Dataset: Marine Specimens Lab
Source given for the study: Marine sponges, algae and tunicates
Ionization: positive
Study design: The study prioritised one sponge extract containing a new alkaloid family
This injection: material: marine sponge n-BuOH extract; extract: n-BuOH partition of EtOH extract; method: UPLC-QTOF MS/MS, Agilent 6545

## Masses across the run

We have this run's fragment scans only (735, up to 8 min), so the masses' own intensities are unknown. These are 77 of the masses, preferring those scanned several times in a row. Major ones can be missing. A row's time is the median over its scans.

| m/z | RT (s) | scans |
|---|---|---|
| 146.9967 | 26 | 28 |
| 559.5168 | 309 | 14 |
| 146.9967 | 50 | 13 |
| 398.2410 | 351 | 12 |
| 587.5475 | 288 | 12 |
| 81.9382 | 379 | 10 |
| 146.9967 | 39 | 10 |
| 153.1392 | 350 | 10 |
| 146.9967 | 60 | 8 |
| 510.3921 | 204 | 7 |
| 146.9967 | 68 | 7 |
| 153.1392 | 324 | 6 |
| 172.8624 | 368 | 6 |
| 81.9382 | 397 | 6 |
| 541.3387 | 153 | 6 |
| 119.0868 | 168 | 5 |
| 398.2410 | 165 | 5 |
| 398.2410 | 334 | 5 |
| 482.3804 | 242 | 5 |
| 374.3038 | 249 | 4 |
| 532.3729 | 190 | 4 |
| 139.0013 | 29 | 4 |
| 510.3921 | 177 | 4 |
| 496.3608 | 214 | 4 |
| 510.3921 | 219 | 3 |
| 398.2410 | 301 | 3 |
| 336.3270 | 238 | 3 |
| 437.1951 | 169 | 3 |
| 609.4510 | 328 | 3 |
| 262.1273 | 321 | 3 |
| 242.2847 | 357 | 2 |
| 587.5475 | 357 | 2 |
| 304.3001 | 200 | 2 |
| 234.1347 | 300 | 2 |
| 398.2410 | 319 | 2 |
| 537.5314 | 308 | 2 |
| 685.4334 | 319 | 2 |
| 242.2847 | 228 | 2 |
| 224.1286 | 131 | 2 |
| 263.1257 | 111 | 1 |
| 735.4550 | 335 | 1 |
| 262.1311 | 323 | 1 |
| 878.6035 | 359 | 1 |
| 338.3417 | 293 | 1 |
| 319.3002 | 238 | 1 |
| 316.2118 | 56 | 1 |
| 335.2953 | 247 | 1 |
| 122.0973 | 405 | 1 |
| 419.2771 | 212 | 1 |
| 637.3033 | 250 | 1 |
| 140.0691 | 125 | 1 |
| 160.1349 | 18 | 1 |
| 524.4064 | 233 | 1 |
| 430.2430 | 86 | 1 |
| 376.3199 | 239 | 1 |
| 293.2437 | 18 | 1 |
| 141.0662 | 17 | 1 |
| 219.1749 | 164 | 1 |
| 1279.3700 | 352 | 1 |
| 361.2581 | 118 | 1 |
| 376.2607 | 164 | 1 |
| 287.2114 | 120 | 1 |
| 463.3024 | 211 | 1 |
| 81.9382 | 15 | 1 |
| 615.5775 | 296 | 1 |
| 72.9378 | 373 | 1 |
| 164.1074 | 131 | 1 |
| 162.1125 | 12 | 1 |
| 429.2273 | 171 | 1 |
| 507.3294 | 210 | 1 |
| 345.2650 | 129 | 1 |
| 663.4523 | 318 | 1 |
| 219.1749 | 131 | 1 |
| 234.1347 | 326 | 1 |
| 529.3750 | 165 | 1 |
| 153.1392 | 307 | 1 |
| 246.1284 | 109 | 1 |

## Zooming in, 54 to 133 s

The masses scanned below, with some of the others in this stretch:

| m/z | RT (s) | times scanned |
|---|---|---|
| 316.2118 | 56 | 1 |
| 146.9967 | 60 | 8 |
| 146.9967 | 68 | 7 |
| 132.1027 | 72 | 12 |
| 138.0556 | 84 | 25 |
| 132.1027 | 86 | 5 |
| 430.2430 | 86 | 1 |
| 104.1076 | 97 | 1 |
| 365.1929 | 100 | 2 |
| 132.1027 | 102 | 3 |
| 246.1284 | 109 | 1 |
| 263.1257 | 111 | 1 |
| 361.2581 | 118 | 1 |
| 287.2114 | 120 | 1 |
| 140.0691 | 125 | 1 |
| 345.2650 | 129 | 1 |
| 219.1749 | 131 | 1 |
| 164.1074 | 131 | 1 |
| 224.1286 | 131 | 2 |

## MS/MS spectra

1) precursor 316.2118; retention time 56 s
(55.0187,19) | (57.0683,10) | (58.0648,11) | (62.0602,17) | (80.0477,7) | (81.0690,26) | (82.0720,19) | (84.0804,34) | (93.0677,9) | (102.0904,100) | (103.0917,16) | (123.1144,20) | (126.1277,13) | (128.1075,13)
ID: Ion C16H30NO5+, likely [M+H]+ of C16H29NO5; structure open.
Ranked candidates for C16H29NO5 [M+H]+: COC(=O)CCC(=O)OCCN1C(C)(C)CC(O)CC1(C)C (18%); COC(=O)CCC(=O)OC1CC(C)(C)N(CCO)C(C)(C)C1 (in silico) (8%); C=C(CC(=O)OC)OOCCN1C(C)(C)CC(O)CC1(C)C (6%); other (68%)
Peaks: 55.0187 = C3H3O+; 57.0683 = C4H9+; 58.0648 = C3H8N+; 62.0602 = C2H8NO+; 81.0690 = C6H9+; 84.0804 = C5H10N+; 102.0904 = C5H12NO+; 126.1277 = C8H16N+; 128.1075 = C7H14NO+

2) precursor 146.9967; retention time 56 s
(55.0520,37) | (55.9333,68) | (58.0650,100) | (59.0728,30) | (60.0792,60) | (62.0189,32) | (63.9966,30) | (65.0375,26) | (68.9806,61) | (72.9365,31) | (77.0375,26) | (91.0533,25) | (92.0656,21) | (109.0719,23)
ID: Likely inorganic or metal-containing ion. A better scan would help confirm this.

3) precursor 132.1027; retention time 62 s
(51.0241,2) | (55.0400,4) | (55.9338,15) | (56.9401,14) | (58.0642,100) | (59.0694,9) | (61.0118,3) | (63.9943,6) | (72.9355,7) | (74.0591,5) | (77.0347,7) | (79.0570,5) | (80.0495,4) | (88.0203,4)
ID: Ion C6H14NO2+, likely [M+H]+ of C6H13NO2; structure open.
Peaks: 58.0642 = C3H8N+; 74.0591 = C3H8NO+

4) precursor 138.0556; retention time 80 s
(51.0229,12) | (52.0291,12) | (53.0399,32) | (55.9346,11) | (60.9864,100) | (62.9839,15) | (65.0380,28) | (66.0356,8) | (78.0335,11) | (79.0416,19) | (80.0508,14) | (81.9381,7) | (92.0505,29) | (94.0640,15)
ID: Composition C7H8NO2+; not identified further. Class: Pyridines and derivatives.
Peaks: 51.0229 = C4H3+; 53.0399 = C4H5+; 65.0380 = C5H5+; 78.0335 = C5H4N+; 80.0508 = C5H6N+; 92.0505 = C6H6N+; 94.0640 = C6H8N+

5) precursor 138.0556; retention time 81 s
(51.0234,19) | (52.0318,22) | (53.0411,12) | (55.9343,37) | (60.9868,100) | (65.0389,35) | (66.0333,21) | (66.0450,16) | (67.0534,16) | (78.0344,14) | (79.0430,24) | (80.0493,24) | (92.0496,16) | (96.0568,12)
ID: Composition C7H8NO2+; not identified further. Class: Pyridines and derivatives. A better scan would help confirm this.
Peaks: 51.0234 = C4H3+; 65.0389 = C5H5+; 66.0333 = C4H4N+; 67.0534 = C5H7+; 78.0344 = C5H4N+; 80.0493 = C5H6N+; 92.0496 = C6H6N+

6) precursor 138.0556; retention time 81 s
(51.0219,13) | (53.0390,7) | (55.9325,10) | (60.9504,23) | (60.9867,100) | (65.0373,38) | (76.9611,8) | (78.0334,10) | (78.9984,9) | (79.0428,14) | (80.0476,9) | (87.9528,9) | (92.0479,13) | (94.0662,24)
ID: Composition C7H8NO2+; not identified further. Much of the strong signal is not assigned to this ion.

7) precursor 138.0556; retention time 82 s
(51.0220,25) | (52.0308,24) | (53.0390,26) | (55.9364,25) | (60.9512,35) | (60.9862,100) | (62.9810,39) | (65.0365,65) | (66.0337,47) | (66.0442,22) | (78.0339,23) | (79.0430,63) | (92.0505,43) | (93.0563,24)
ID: Composition C7H8NO2+; not identified further. Much of the strong signal is not assigned to this ion.

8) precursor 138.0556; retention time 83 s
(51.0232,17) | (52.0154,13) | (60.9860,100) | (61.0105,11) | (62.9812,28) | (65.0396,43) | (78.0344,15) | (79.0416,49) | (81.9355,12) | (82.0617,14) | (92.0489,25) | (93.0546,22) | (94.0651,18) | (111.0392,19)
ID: Tentative composition C7H8NO2+. Much of the strong signal is not assigned to this ion.

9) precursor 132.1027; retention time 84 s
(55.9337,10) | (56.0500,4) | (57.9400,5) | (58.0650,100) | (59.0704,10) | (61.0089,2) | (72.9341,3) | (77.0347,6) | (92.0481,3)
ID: Tentative composition C6H14NO2+. A better scan would help confirm this.
Peaks: 58.0650 = C3H8N+

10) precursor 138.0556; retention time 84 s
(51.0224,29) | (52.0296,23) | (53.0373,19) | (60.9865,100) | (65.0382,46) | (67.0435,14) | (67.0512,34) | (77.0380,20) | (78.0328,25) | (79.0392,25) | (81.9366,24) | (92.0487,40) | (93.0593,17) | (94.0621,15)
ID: Composition C7H8NO2+; not identified further. A better scan would help confirm this.

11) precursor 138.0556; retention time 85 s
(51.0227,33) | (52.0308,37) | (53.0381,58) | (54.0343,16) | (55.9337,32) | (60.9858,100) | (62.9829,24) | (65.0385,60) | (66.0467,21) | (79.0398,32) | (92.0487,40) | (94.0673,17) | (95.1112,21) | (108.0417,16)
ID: Composition C7H8NO2+; not identified further. A better scan would help confirm this.

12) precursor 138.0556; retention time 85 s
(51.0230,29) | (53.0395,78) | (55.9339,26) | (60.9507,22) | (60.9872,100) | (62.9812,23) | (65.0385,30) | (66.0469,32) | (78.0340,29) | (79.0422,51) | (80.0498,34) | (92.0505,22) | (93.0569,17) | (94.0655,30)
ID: Composition C7H8NO2+; not identified further. Class: Pyridines and derivatives.
Peaks: 51.0230 = C4H3+; 53.0395 = C4H5+; 65.0385 = C5H5+; 78.0340 = C5H4N+; 80.0498 = C5H6N+; 92.0505 = C6H6N+; 94.0655 = C6H8N+

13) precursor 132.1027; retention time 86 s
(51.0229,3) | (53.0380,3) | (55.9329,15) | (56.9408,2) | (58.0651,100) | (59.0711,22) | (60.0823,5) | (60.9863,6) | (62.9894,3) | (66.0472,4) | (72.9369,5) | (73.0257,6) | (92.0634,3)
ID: Tentative composition C6H14NO2+. A better scan would help confirm this.
Peaks: 58.0651 = C3H8N+

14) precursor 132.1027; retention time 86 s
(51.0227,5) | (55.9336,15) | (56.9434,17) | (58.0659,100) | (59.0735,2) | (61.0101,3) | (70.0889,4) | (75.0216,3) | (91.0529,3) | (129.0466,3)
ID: Ion C6H14NO2+, likely [M+H]+ of C6H13NO2; structure open.
Peaks: 51.0227 = C4H3+; 58.0659 = C3H8N+

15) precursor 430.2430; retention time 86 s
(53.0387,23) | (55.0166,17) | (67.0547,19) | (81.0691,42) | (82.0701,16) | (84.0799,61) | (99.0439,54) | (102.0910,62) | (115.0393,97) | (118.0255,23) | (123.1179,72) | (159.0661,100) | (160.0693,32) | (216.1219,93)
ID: Tentatively COC(=O)CCC(=O)OCCN1C(C)(C)CC(OC(=O)CCC(=O)OC)CC1(C)C (C21H35NO8, [M+H]+). A better scan would help confirm this.
Ranked candidates for C21H35NO8 [M+H]+: COC(=O)CCC(=O)OCCN1C(C)(C)CC(OC(=O)CCC(=O)OC)CC1(C)C (70%); other (30%)
Peaks: 53.0387 = C4H5+; 55.0166 = C3H3O+; 67.0547 = C5H7+; 81.0691 = C6H9+; 84.0799 = C5H10N+; 99.0439 = C5H7O2+; 102.0910 = C5H12NO+; 115.0393 = C5H7O3+; 123.1179 = C9H15+; 159.0661 = C7H11O4+; 216.1219 = C10H18NO4+

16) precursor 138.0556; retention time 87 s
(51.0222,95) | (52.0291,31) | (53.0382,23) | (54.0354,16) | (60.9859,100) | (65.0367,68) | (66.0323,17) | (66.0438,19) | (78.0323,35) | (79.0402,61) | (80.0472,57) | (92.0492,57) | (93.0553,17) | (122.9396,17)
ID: Composition C7H8NO2+; not identified further. A better scan would help confirm this. Much of the strong signal is not assigned to this ion.

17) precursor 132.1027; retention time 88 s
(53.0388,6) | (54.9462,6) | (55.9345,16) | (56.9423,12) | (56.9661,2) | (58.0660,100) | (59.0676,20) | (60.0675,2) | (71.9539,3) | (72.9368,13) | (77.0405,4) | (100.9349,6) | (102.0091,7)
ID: Ion C6H14NO2+, likely [M+H]+ of C6H13NO2; structure open.
Peaks: 53.0388 = C4H5+; 58.0660 = C3H8N+

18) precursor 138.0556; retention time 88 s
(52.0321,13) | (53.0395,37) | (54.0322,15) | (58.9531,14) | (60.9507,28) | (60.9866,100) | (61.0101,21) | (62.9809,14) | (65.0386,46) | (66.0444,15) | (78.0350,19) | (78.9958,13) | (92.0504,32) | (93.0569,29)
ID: Composition C7H8NO2+; not identified further. A better scan would help confirm this. Much of the strong signal is not assigned to this ion.

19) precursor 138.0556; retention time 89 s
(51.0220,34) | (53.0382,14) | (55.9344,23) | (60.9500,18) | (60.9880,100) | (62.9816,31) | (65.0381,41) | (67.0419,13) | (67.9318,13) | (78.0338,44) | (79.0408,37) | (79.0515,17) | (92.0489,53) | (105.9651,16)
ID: Composition C7H8NO2+; not identified further. A better scan would help confirm this.

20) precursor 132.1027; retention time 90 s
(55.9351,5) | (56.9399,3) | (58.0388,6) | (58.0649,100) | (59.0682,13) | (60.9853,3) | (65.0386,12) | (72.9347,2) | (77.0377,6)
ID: Composition C6H14NO2+; not identified further. A better scan would help confirm this.
Ranked candidates: Alanine betaine, CC(C(=O)[O-])[N+](C)(C)C as [M+H]+ (27%); (2-methoxy-2-oxoethyl)-trimethylazanium, COC(=O)C[N+](C)(C)C as [M]+ (5%); Beta-alanine betaine, C[N+](C)(C)CCC(=O)[O-] as [M+H]+ (3%); (3-hydroxy-2-oxopropyl)-trimethylazanium, C[N+](C)(C)CC(=O)CO as [M]+ (3%); other (62%)
Peaks: 58.0649 = C3H8N+; 65.0386 = C5H5+

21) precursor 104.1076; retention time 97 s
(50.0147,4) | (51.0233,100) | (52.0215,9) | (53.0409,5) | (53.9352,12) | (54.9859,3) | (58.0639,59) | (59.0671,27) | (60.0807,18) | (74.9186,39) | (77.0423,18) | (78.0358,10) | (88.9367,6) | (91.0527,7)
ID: Tentative composition C5H14NO+. This ion alone may not settle the call.

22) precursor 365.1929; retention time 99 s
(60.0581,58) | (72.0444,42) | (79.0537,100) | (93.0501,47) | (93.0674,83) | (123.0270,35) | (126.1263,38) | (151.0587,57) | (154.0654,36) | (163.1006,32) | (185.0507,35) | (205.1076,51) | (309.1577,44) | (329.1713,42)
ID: Losses from the precursor: 2 H2O to 329.1713. By mass alone: 126.1263 C8H16N+, 72.0444 C3H6NO+.

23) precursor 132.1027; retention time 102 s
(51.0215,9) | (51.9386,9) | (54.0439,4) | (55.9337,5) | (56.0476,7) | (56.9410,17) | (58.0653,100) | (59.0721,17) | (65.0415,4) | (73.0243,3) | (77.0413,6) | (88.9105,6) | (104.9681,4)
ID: Ion C6H14NO2+, likely [M+H]+ of C6H13NO2; structure open.
Peaks: 51.0215 = C4H3+; 58.0653 = C3H8N+

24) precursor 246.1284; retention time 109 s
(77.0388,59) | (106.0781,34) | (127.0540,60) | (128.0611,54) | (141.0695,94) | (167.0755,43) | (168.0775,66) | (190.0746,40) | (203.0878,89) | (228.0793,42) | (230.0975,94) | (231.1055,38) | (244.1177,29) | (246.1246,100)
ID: By mass alone: 127.0540 C10H7+.

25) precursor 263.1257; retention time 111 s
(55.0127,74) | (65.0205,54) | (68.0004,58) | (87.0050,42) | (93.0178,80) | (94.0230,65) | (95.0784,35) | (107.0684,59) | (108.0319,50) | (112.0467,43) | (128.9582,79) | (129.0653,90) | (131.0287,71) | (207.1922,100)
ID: Tentative composition C15H19O4+. A better scan would help confirm this. Much of the strong signal is not assigned to this ion.

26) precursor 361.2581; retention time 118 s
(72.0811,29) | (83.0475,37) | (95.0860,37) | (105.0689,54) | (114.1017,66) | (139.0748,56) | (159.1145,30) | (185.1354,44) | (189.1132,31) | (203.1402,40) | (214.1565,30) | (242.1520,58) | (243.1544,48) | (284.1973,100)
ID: By mass alone: 95.0860 C7H11+, 72.0811 C4H10N+.

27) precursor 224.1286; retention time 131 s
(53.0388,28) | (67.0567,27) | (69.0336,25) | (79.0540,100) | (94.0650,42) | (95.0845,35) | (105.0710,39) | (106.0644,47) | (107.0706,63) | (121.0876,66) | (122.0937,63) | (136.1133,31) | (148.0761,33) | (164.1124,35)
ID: Composition C12H18NO3+; not identified further.
Peaks: 53.0388 = C4H5+; 69.0336 = C4H5O+; 79.0540 = C6H7+; 94.0650 = C6H8N+; 95.0845 = C7H11+; 105.0710 = C8H9+; 106.0644 = C7H8N+; 107.0706 = C4H11O3+; 136.1133 = C9H14N+; 148.0761 = C9H10NO+

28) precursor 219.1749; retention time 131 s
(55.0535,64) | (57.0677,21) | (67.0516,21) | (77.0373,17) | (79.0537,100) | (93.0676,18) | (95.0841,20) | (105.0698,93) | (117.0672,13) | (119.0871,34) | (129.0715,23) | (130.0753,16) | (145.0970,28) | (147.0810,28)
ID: Composition C15H23O+; not identified further.
Peaks: 55.0535 = C4H7+; 77.0373 = C6H5+; 79.0537 = C6H7+; 95.0841 = C7H11+; 105.0698 = C8H9+; 147.0810 = C10H11O+

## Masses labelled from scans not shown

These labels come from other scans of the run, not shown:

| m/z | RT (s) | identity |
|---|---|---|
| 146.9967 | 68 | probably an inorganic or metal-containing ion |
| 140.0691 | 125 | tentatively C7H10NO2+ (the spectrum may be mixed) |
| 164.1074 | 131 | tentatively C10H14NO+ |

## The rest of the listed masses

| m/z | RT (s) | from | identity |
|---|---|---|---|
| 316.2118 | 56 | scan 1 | probably C16H29NO5 [M+H]+ |
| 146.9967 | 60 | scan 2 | probably an inorganic or metal-containing ion |
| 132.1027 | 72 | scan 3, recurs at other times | probably C6H13NO2 [M+H]+ (perhaps background, or a peak's tail) |
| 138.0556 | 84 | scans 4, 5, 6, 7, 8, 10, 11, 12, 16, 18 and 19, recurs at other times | C7H8NO2+ (perhaps background, or a peak's tail) |
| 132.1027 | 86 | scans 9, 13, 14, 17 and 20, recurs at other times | probably C6H13NO2 [M+H]+ (perhaps background, or a peak's tail) |
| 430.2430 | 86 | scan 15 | tentatively COC(=O)CCC(=O)OCCN1C(C)(C)CC(OC(=O)CCC(=O)OC)CC1(C)C, C21H35NO8 [M+H]+, usually a lab contaminant |
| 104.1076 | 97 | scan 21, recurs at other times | tentatively C5H14NO+ (perhaps background, or a peak's tail) |
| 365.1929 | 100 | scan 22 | no label |
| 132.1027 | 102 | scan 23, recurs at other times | probably C6H13NO2 [M+H]+ (perhaps background, or a peak's tail) |
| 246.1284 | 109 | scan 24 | no label |
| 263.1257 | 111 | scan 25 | tentatively C15H19O4+ (the spectrum may be mixed) |
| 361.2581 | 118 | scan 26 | no label |
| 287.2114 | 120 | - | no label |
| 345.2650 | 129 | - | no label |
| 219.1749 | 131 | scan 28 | C15H23O+ |
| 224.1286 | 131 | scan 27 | C12H18NO3+ |